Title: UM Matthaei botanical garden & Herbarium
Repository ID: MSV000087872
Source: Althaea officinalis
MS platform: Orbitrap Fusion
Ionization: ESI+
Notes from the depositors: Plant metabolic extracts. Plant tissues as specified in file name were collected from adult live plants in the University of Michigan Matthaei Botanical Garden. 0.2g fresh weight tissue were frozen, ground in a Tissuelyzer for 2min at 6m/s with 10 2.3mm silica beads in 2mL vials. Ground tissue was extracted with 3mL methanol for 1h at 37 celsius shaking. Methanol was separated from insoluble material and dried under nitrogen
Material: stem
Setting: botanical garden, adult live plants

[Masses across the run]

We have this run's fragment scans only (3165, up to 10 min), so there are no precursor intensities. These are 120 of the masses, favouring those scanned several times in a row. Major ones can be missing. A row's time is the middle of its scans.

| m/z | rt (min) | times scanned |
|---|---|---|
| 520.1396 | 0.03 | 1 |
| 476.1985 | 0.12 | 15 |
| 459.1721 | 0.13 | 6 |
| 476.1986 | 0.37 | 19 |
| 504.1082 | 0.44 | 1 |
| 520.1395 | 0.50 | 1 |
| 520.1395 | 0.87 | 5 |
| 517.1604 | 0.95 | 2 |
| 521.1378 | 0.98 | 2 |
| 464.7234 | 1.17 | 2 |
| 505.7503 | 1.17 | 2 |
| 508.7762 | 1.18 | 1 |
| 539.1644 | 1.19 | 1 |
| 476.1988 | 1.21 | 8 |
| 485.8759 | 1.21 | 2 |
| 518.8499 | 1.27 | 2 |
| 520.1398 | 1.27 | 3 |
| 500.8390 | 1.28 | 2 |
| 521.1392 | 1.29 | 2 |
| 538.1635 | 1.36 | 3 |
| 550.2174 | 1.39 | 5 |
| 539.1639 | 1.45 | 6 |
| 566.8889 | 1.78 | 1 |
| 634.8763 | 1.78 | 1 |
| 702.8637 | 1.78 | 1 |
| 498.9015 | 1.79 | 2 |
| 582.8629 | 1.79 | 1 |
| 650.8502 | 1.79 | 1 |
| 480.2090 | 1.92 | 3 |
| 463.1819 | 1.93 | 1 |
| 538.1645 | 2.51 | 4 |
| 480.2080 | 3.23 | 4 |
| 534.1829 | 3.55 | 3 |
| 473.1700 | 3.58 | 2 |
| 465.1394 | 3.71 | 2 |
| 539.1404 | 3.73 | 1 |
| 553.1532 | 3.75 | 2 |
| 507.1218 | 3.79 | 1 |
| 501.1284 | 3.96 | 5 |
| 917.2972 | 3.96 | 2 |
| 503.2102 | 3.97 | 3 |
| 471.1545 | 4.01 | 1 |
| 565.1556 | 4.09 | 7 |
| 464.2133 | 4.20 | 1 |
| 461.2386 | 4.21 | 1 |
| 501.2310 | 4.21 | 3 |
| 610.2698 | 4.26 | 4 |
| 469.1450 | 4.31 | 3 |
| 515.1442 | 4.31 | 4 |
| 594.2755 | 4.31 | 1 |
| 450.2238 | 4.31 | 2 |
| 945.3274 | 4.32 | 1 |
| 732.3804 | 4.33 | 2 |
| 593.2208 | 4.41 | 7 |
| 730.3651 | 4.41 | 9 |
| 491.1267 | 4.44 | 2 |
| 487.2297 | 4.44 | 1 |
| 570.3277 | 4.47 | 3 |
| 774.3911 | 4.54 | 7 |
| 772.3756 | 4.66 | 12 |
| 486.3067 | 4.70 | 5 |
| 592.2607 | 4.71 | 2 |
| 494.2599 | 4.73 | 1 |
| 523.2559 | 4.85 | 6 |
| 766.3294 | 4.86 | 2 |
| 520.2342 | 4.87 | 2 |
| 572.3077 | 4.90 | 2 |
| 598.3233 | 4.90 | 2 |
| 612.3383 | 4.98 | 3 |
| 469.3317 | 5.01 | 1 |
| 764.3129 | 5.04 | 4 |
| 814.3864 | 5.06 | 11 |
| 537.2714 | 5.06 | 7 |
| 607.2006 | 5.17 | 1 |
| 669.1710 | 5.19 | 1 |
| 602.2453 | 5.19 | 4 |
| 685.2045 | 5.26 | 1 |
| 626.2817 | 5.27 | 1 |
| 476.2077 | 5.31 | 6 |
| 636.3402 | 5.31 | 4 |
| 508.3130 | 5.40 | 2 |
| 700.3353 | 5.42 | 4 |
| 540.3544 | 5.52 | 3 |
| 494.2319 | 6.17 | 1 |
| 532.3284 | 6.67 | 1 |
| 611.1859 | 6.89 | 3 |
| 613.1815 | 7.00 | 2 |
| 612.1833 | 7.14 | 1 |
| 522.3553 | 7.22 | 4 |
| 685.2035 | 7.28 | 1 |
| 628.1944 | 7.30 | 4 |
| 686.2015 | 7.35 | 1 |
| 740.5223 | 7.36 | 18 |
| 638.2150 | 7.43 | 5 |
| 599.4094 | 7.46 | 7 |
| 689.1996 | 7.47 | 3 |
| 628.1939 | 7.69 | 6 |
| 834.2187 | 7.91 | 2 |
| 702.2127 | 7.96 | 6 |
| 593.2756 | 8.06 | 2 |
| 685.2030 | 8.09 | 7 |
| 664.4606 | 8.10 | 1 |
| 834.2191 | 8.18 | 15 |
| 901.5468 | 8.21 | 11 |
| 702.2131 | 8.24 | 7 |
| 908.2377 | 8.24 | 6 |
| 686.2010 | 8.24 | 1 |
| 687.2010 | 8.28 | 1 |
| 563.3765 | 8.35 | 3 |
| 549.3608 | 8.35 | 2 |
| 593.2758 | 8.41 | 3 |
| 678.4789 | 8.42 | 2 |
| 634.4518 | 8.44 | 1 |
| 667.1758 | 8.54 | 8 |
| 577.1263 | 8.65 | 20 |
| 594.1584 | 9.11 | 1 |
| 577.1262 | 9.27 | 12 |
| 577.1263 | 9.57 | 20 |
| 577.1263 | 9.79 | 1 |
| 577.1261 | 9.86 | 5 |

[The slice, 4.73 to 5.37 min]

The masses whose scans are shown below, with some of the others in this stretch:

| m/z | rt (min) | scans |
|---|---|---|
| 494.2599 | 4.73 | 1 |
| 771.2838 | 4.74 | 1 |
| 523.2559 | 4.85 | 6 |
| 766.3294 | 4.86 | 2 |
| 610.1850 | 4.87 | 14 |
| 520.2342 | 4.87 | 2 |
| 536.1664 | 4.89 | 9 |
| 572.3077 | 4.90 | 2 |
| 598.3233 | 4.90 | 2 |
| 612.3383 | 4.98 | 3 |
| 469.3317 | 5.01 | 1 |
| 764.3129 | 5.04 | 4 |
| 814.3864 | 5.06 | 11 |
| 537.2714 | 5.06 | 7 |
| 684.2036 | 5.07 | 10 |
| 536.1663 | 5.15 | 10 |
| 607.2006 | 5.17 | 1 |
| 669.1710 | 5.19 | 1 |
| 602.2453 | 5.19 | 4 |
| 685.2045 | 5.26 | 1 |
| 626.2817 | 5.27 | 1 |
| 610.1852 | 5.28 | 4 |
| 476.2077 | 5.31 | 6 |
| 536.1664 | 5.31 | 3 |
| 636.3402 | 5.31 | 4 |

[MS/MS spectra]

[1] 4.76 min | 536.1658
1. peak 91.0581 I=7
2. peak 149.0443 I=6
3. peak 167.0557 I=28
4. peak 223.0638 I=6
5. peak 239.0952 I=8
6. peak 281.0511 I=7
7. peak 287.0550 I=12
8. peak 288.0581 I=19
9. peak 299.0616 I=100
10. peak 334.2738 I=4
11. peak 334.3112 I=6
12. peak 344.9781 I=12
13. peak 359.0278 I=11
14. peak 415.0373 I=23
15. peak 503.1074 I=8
Reads as siloxane background ion. (p = 0.95)

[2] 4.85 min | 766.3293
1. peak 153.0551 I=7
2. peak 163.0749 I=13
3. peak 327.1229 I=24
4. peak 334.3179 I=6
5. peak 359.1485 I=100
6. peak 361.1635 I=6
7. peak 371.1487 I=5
Likely formula C37H48O16 ([M+NH4]+, ion C37H52NO16+). (p = 0.97). Class: 2-arylbenzofuran flavonoids.
Peak assignments: 371.1487 = C21H23O6+ | 361.1635 = C20H25O6+ | 359.1485 = C20H23O6+ | 327.1229 = C19H19O5+ | 163.0749 = C10H11O2+ | 153.0551 = C8H9O3+

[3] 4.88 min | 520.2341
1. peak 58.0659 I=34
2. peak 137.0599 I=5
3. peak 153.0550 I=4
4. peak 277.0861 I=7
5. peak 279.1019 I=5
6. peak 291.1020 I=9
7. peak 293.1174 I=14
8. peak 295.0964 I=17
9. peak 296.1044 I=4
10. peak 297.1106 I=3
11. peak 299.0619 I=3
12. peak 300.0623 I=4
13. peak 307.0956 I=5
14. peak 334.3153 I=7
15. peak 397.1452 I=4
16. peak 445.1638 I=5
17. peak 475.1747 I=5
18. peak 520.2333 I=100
Unassigned.

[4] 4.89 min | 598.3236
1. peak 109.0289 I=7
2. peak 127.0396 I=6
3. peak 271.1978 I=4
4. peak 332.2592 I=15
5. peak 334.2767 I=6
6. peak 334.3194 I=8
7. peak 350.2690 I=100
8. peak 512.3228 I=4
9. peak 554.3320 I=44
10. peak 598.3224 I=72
No annotation.

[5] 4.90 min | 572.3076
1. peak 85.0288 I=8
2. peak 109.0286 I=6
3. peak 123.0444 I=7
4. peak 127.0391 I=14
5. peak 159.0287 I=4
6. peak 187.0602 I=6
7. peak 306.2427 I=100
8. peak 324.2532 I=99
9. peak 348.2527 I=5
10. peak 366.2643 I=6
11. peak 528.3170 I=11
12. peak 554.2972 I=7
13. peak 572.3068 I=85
Likely formula C28H45NO11 ([M+H]+, ion C28H46NO11+). (p = 0.95).
Peak assignments: 572.3068 = C28H46NO11+ precursor | 554.2972 = C28H44NO10+ (loss of H2O) | 528.3170 = C27H46NO9+ (loss of CO2) | 366.2643 = C21H36NO4+ | 348.2527 = C21H34NO3+ | 324.2532 = C19H34NO3+ | 306.2427 = C19H32NO2+ | 187.0602 = C8H11O5+ | 159.0287 = C6H7O5+ | 127.0391 = C6H7O3+ | 123.0444 = C7H7O2+ | 109.0286 = C6H5O2+ | 85.0288 = C4H5O2+

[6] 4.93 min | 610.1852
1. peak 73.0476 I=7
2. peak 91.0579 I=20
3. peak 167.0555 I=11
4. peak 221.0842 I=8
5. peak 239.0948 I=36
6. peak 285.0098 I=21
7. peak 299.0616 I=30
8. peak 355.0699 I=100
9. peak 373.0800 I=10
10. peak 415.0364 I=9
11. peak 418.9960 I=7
Reads as siloxane background ion. (p = 0.95)

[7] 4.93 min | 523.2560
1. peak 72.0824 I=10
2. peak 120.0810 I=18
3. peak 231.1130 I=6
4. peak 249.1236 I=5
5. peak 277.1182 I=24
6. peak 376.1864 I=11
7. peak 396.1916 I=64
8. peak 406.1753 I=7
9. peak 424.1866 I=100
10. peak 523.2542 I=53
Composition C28H35N4O6+; not identified further. (p = 0.93). Class: Carboxylic acids and derivatives.
Peak assignments: 523.2542 = C28H35N4O6+ precursor | 424.1866 = C23H26N3O5+ (loss of C5H9NO) | 406.1753 = C23H24N3O4+ | 396.1916 = C22H26N3O4+ | 376.1864 = C19H26N3O5+ | 277.1182 = C14H17N2O4+ | 249.1236 = C13H17N2O3+ | 231.1130 = C13H15N2O2+ | 120.0810 = C8H10N+

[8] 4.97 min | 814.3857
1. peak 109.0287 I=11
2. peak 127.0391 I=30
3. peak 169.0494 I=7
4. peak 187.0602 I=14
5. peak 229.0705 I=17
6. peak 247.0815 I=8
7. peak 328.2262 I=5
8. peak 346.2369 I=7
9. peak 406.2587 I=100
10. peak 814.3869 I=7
Ion formula probably C39H60NO17+. (p = 0.75).
Peak assignments: 814.3869 = C39H60NO17+ precursor | 406.2587 = C23H36NO5+ | 346.2369 = C21H32NO3+ | 328.2262 = C21H30NO2+ | 247.0815 = C10H15O7+ | 229.0705 = C10H13O6+ | 187.0602 = C8H11O5+ | 169.0494 = C8H9O4+ | 127.0391 = C6H7O3+ | 109.0287 = C6H5O2+

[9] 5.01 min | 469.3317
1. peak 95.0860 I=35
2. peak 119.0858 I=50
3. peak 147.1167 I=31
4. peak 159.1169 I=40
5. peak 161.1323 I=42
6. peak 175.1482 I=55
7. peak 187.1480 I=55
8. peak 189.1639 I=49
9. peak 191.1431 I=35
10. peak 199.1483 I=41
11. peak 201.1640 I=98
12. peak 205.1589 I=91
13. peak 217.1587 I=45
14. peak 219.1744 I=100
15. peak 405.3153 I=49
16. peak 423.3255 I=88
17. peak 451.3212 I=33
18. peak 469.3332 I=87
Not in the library, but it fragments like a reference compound (C=C(C)C1CCC2(C(=O)O)CCC3(C)C(CCC4C5(C)CCC(=O)C(C)(C)C5C(O)CC43C)C12) offset by -2.0157 = -H2. Ion C30H45O4+, neutral C30H44O4. Most simply two fewer hydrogens (one more ring or double bond), position undetermined. The link is tentative.
Peak assignments: 469.3332 = C30H45O4+ precursor | 451.3212 = C30H43O3+ (loss of H2O) | 405.3153 = C29H41O+ (loss of CH2O2 + H2O) | 219.1744 = C15H23O+ | 217.1587 = C15H21O+ | 205.1589 = C14H21O+ | 201.1640 = C15H21+ | 199.1483 = C15H19+ | 191.1431 = C13H19O+ | 189.1639 = C14H21+ | 187.1480 = C14H19+ | 175.1482 = C13H19+ | 161.1323 = C12H17+ | 159.1169 = C12H15+ | 147.1167 = C11H15+ | 119.0858 = C9H11+ | 95.0860 = C7H11+

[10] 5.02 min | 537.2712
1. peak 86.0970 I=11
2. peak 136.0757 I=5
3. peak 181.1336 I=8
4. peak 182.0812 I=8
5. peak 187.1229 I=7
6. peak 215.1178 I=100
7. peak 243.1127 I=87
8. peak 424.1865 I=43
Likely formula C29H36N4O6 ([M+H]+, ion C29H37N4O6+). (p = 0.99). Class: Carboxylic acids and derivatives.
Peak assignments: 424.1865 = C23H26N3O5+ | 243.1127 = C14H15N2O2+ | 215.1178 = C13H15N2O+ | 187.1229 = C12H15N2+ | 182.0812 = C9H12NO3+ | 181.1336 = C10H17N2O+ | 136.0757 = C8H10NO+ | 86.0970 = C5H12N+

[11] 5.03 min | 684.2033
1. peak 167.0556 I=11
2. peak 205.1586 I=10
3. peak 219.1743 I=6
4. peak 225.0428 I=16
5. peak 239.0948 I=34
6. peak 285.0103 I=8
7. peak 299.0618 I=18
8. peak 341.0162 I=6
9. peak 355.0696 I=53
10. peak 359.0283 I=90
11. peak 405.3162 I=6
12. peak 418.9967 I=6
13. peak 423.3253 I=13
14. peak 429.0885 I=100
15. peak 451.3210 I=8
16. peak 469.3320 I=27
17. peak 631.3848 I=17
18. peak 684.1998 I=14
Reads as siloxane background ion. (p = 0.95)

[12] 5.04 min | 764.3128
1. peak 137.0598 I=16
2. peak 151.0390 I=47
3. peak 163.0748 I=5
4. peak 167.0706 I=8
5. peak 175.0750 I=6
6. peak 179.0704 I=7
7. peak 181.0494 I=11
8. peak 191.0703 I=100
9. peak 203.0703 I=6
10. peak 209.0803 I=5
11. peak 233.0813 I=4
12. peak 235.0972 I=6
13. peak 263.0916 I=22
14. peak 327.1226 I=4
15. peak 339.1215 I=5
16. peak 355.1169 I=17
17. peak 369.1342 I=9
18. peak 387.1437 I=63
Tentatively COc1cc(C2OC(c3cc(OC)c(OC(CO)C(O)c4ccc(OC5OC(CO)C(O)C(O)C5O)c(OC)c4)c(OC)c3)C3COCC23)ccc1O or a related isomer (C37H46O16, [M+NH4]+). (p = 0.52). Class: Lignan glycosides.
Peak assignments: 387.1437 = C21H23O7+ | 369.1342 = C21H21O6+ | 355.1169 = C20H19O6+ | 339.1215 = C20H19O5+ | 327.1226 = C19H19O5+ | 263.0916 = C14H15O5+ | 235.0972 = C13H15O4+ | 233.0813 = C13H13O4+ | 209.0803 = C11H13O4+ | 203.0703 = C12H11O3+ | 191.0703 = C11H11O3+ | 181.0494 = C9H9O4+ | 179.0704 = C10H11O3+ | 175.0750 = C11H11O2+ | 163.0748 = C10H11O2+ | 151.0390 = C8H7O3+ | 137.0598 = C8H9O2+

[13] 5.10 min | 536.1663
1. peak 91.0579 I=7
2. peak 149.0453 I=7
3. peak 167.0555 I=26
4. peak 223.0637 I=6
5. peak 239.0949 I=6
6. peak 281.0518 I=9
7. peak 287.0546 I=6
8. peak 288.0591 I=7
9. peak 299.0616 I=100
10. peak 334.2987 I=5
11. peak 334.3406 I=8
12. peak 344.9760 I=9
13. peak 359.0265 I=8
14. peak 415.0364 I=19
Reads as siloxane background ion. (p = 0.95)

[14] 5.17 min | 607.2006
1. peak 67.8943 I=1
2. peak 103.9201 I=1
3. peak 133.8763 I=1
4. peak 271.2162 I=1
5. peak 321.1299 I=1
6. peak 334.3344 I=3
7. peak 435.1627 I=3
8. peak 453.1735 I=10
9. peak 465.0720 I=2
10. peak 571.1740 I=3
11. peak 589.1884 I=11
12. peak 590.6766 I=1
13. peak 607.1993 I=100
Ion formula probably C27H36NaO14+. (p = 0.74).
Peak assignments: 607.1993 = C27H36NaO14+ precursor | 589.1884 = C27H34NaO13+ (loss of H2O) | 453.1735 = C20H30NaO10+ | 435.1627 = C20H28NaO9+ | 321.1299 = C15H22NaO6+

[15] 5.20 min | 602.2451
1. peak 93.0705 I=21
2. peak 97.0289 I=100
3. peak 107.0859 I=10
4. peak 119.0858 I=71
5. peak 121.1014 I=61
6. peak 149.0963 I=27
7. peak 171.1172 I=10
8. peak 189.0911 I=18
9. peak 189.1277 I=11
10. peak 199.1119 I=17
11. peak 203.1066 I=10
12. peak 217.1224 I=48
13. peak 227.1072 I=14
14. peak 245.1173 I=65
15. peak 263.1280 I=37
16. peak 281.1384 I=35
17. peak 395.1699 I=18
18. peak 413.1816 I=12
Ion formula probably C27H40NO14+. (p = 0.77).
Peak assignments: 413.1816 = C20H29O9+ | 395.1699 = C20H27O8+ | 281.1384 = C15H21O5+ | 263.1280 = C15H19O4+ | 245.1173 = C15H17O3+ | 227.1072 = C15H15O2+ | 217.1224 = C14H17O2+ | 203.1066 = C13H15O2+ | 199.1119 = C14H15O+ | 189.1277 = C13H17O+ | 189.0911 = C12H13O2+ | 171.1172 = C13H15+ | 149.0963 = C10H13O+ | 121.1014 = C9H13+ | 119.0858 = C9H11+ | 107.0859 = C8H11+ | 97.0289 = C5H5O2+ | 93.0705 = C7H9+

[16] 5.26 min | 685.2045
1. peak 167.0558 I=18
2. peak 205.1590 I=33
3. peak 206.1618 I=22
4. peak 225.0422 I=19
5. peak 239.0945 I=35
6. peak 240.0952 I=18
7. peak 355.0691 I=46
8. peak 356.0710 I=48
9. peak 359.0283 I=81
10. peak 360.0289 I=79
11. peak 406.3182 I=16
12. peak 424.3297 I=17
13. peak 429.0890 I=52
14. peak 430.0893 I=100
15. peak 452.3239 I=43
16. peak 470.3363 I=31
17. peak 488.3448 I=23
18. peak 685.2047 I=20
Reads as siloxane background ion. (p = 0.95)

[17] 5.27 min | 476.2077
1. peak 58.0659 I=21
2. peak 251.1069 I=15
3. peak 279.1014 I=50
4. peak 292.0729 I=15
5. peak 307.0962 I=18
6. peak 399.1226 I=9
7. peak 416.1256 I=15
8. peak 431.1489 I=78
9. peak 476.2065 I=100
Formula candidates: C28H30NO6+ 0.75. If right, neutral C28H29NO6, [M+H]+. Assuming C28H30NO6+: fragments: 431.1489 C26H23O6+, 399.1226 C25H19O5+, 307.0962 C19H15O4+, 279.1014 C18H15O3+, 251.1069 C17H15O2+, 58.0659 C3H8N+. Losses from the precursor: C2H7N to 431.1489.

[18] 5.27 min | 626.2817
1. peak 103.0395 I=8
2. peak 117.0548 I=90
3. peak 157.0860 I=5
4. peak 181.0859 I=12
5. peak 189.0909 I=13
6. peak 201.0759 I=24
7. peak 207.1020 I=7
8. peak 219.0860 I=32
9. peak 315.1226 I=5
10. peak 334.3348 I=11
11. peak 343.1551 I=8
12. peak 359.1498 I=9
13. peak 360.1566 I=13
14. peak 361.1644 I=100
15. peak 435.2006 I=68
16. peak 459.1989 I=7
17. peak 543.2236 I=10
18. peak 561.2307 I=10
Likely formula C30H40O13 ([M+NH4]+, ion C30H44NO13+). (p = 0.96). Class: 2-arylbenzofuran flavonoids.
Peak assignments: 561.2307 = C29H37O11+ | 543.2236 = C29H35O10+ | 435.2006 = C23H31O8+ | 361.1644 = C20H25O6+ | 360.1566 = C20H24O6+• | 359.1498 = C20H23O6+ | 343.1551 = C20H23O5+ | 315.1226 = C18H19O5+ | 219.0860 = C9H15O6+ | 207.1020 = C12H15O3+ | 201.0759 = C9H13O5+ | 189.0909 = C12H13O2+ | 181.0859 = C10H13O3+ | 157.0860 = C8H13O3+ | 117.0548 = C5H9O3+ | 103.0395 = C4H7O3+

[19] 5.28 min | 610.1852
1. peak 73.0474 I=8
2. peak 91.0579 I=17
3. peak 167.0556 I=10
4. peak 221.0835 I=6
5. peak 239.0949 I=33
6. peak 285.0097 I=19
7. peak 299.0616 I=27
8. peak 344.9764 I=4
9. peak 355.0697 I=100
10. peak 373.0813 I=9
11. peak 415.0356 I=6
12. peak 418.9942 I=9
Reads as siloxane background ion. (p = 0.95)

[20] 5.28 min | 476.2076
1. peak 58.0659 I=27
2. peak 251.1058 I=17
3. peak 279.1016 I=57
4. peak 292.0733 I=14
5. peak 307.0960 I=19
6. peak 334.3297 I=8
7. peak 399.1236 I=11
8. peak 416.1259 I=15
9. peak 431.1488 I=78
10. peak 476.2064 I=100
Formula candidates: C28H30NO6+ 0.75. If right, neutral C28H29NO6, [M+H]+. Assuming C28H30NO6+: fragment formulas: 431.1488 C26H23O6+, 399.1236 C25H19O5+, 307.0960 C19H15O4+, 279.1016 C18H15O3+, 251.1058 C17H15O2+, 58.0659 C3H8N+. Losses from the precursor: C2H7N to 431.1488.

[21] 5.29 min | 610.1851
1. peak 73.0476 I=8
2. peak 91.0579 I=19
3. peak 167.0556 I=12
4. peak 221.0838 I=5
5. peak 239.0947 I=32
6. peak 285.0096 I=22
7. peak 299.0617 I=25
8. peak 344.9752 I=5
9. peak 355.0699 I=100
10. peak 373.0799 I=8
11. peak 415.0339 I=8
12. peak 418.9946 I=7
Reads as siloxane background ion. (p = 0.95)

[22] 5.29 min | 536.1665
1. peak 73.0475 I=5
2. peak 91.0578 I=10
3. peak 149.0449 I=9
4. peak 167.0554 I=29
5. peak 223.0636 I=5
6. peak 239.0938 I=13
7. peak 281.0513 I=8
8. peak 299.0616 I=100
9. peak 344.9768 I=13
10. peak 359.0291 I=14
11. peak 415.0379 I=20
Reads as siloxane background ion. (p = 0.95)

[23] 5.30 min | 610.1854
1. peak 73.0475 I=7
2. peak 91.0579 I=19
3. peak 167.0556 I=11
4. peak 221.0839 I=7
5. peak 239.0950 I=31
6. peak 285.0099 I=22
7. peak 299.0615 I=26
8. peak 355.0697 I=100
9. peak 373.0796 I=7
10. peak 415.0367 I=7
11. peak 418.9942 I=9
Reads as siloxane background ion. (p = 0.95)

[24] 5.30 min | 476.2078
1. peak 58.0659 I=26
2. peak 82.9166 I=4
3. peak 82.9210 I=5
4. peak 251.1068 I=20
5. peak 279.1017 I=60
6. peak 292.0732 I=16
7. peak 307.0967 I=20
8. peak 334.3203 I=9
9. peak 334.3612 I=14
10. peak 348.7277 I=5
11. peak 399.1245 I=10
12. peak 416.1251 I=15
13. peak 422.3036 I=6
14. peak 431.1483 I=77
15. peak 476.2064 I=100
Formula candidates: C28H30NO6+ 0.47.

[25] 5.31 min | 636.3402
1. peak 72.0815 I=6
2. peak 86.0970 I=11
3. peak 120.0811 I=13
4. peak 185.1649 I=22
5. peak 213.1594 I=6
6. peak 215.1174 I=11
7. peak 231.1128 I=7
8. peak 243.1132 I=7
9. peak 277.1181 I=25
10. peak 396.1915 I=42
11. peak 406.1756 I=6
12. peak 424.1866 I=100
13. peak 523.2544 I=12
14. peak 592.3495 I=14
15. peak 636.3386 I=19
Likely formula C34H45N5O7 ([M+H]+, ion C34H46N5O7+). (p = 0.90). Class: Carboxylic acids and derivatives.
Peak assignments: 636.3386 = C34H46N5O7+ precursor | 592.3495 = C33H46N5O5+ (loss of CO2) | 523.2544 = C28H35N4O6+ | 424.1866 = C23H26N3O5+ | 406.1756 = C23H24N3O4+ | 396.1915 = C22H26N3O4+ | 277.1181 = C14H17N2O4+ | 243.1132 = C14H15N2O2+ | 231.1128 = C13H15N2O2+ | 215.1174 = C13H15N2O+ | 213.1594 = C11H21N2O2+ | 185.1649 = C10H21N2O+ | 120.0811 = C8H10N+ | 86.0970 = C5H12N+ | 72.0815 = C4H10N+

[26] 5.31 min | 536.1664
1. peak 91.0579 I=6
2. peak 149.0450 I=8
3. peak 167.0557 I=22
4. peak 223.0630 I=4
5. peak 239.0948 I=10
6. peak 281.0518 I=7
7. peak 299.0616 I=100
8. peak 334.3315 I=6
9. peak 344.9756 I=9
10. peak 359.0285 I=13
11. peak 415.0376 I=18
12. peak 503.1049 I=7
Reads as siloxane background ion. (p = 0.95)

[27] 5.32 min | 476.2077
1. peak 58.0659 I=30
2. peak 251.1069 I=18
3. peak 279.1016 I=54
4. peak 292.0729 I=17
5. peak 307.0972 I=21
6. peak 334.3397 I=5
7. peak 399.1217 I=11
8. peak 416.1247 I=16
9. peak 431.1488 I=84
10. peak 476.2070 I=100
Formula candidates: C28H30NO6+ 0.73. If right, neutral C28H29NO6, [M+H]+. Assuming C28H30NO6+: fragment formulas: 431.1488 C26H23O6+, 399.1217 C25H19O5+, 307.0972 C19H15O4+, 279.1016 C18H15O3+, 251.1069 C17H15O2+, 58.0659 C3H8N+. Losses from the precursor: C2H7N to 431.1488.

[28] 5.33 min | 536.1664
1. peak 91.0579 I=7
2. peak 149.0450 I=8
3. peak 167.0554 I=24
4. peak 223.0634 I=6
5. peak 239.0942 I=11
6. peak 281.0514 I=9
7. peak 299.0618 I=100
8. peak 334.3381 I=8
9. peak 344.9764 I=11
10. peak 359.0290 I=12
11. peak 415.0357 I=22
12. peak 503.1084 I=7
Reads as siloxane background ion. (p = 0.95)

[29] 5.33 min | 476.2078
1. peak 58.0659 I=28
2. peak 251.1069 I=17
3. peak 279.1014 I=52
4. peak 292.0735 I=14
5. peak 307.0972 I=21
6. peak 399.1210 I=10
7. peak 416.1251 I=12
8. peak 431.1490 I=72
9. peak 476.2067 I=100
Formula candidates: C28H30NO6+ 0.77. If right, neutral C28H29NO6, [M+H]+. Assuming C28H30NO6+: peaks explained: 431.1490 C26H23O6+, 399.1210 C25H19O5+, 307.0972 C19H15O4+, 279.1014 C18H15O3+, 251.1069 C17H15O2+, 58.0659 C3H8N+. Losses from the precursor: C2H7N to 431.1490.

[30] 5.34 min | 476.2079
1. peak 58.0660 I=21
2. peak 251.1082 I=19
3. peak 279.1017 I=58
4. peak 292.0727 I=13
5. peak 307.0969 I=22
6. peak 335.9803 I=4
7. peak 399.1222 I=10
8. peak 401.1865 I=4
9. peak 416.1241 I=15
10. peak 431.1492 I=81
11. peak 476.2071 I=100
Formula candidates: C28H30NO6+ 0.60. If right, neutral C28H29NO6, [M+H]+. Assuming C28H30NO6+: assigned ions: 431.1492 C26H23O6+, 399.1222 C25H19O5+, 307.0969 C19H15O4+, 279.1017 C18H15O3+, 251.1082 C17H15O2+, 58.0660 C3H8N+. Losses from the precursor: C2H7N to 431.1492.

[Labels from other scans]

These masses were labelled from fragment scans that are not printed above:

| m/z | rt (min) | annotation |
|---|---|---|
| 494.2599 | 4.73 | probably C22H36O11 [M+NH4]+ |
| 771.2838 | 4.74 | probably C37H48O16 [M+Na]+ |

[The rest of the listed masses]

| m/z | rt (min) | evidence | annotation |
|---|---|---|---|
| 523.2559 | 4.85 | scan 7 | C28H35N4O6+ |
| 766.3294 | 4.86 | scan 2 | probably C37H48O16 [M+NH4]+ |
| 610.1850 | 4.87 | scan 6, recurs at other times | probably a siloxane background ion (perhaps background, or a peak's tail) |
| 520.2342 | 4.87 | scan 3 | unlabelled |
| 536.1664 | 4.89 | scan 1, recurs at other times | probably a siloxane background ion (perhaps background, or a peak's tail) |
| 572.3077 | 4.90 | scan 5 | probably C28H45NO11 [M+H]+ |
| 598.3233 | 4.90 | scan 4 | unlabelled |
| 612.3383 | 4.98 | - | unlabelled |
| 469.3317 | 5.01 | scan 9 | C30H45O4+ |
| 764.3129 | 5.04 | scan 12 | tentatively COc1cc(C2OC(c3cc(OC)c(OC(CO)C(O)c4ccc(OC5OC(CO)C(O)C(O)C5O)c(OC)c4)c(OC)c3)C3COCC23)ccc1O or an isomer, C37H46O16 [M+NH4]+ |
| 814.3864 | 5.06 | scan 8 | tentatively C39H60NO17+ |
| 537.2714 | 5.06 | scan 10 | probably C29H36N4O6 [M+H]+ |
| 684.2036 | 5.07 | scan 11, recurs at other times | probably a siloxane background ion (perhaps background, or a peak's tail) |
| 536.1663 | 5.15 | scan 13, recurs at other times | probably a siloxane background ion (perhaps background, or a peak's tail) |
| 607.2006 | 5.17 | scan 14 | tentatively C27H36NaO14+ |
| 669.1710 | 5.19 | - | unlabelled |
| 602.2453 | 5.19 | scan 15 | tentatively C27H40NO14+ |
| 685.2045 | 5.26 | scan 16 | probably a siloxane background ion |
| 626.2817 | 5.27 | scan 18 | probably C30H40O13 [M+NH4]+ |
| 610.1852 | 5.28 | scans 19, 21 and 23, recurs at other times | probably a siloxane background ion (perhaps background, or a peak's tail) |
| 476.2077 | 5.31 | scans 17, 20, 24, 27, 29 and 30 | unlabelled |
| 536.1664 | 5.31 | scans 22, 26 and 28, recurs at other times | probably a siloxane background ion (perhaps background, or a peak's tail) |
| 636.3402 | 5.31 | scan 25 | probably C34H45N5O7 [M+H]+ |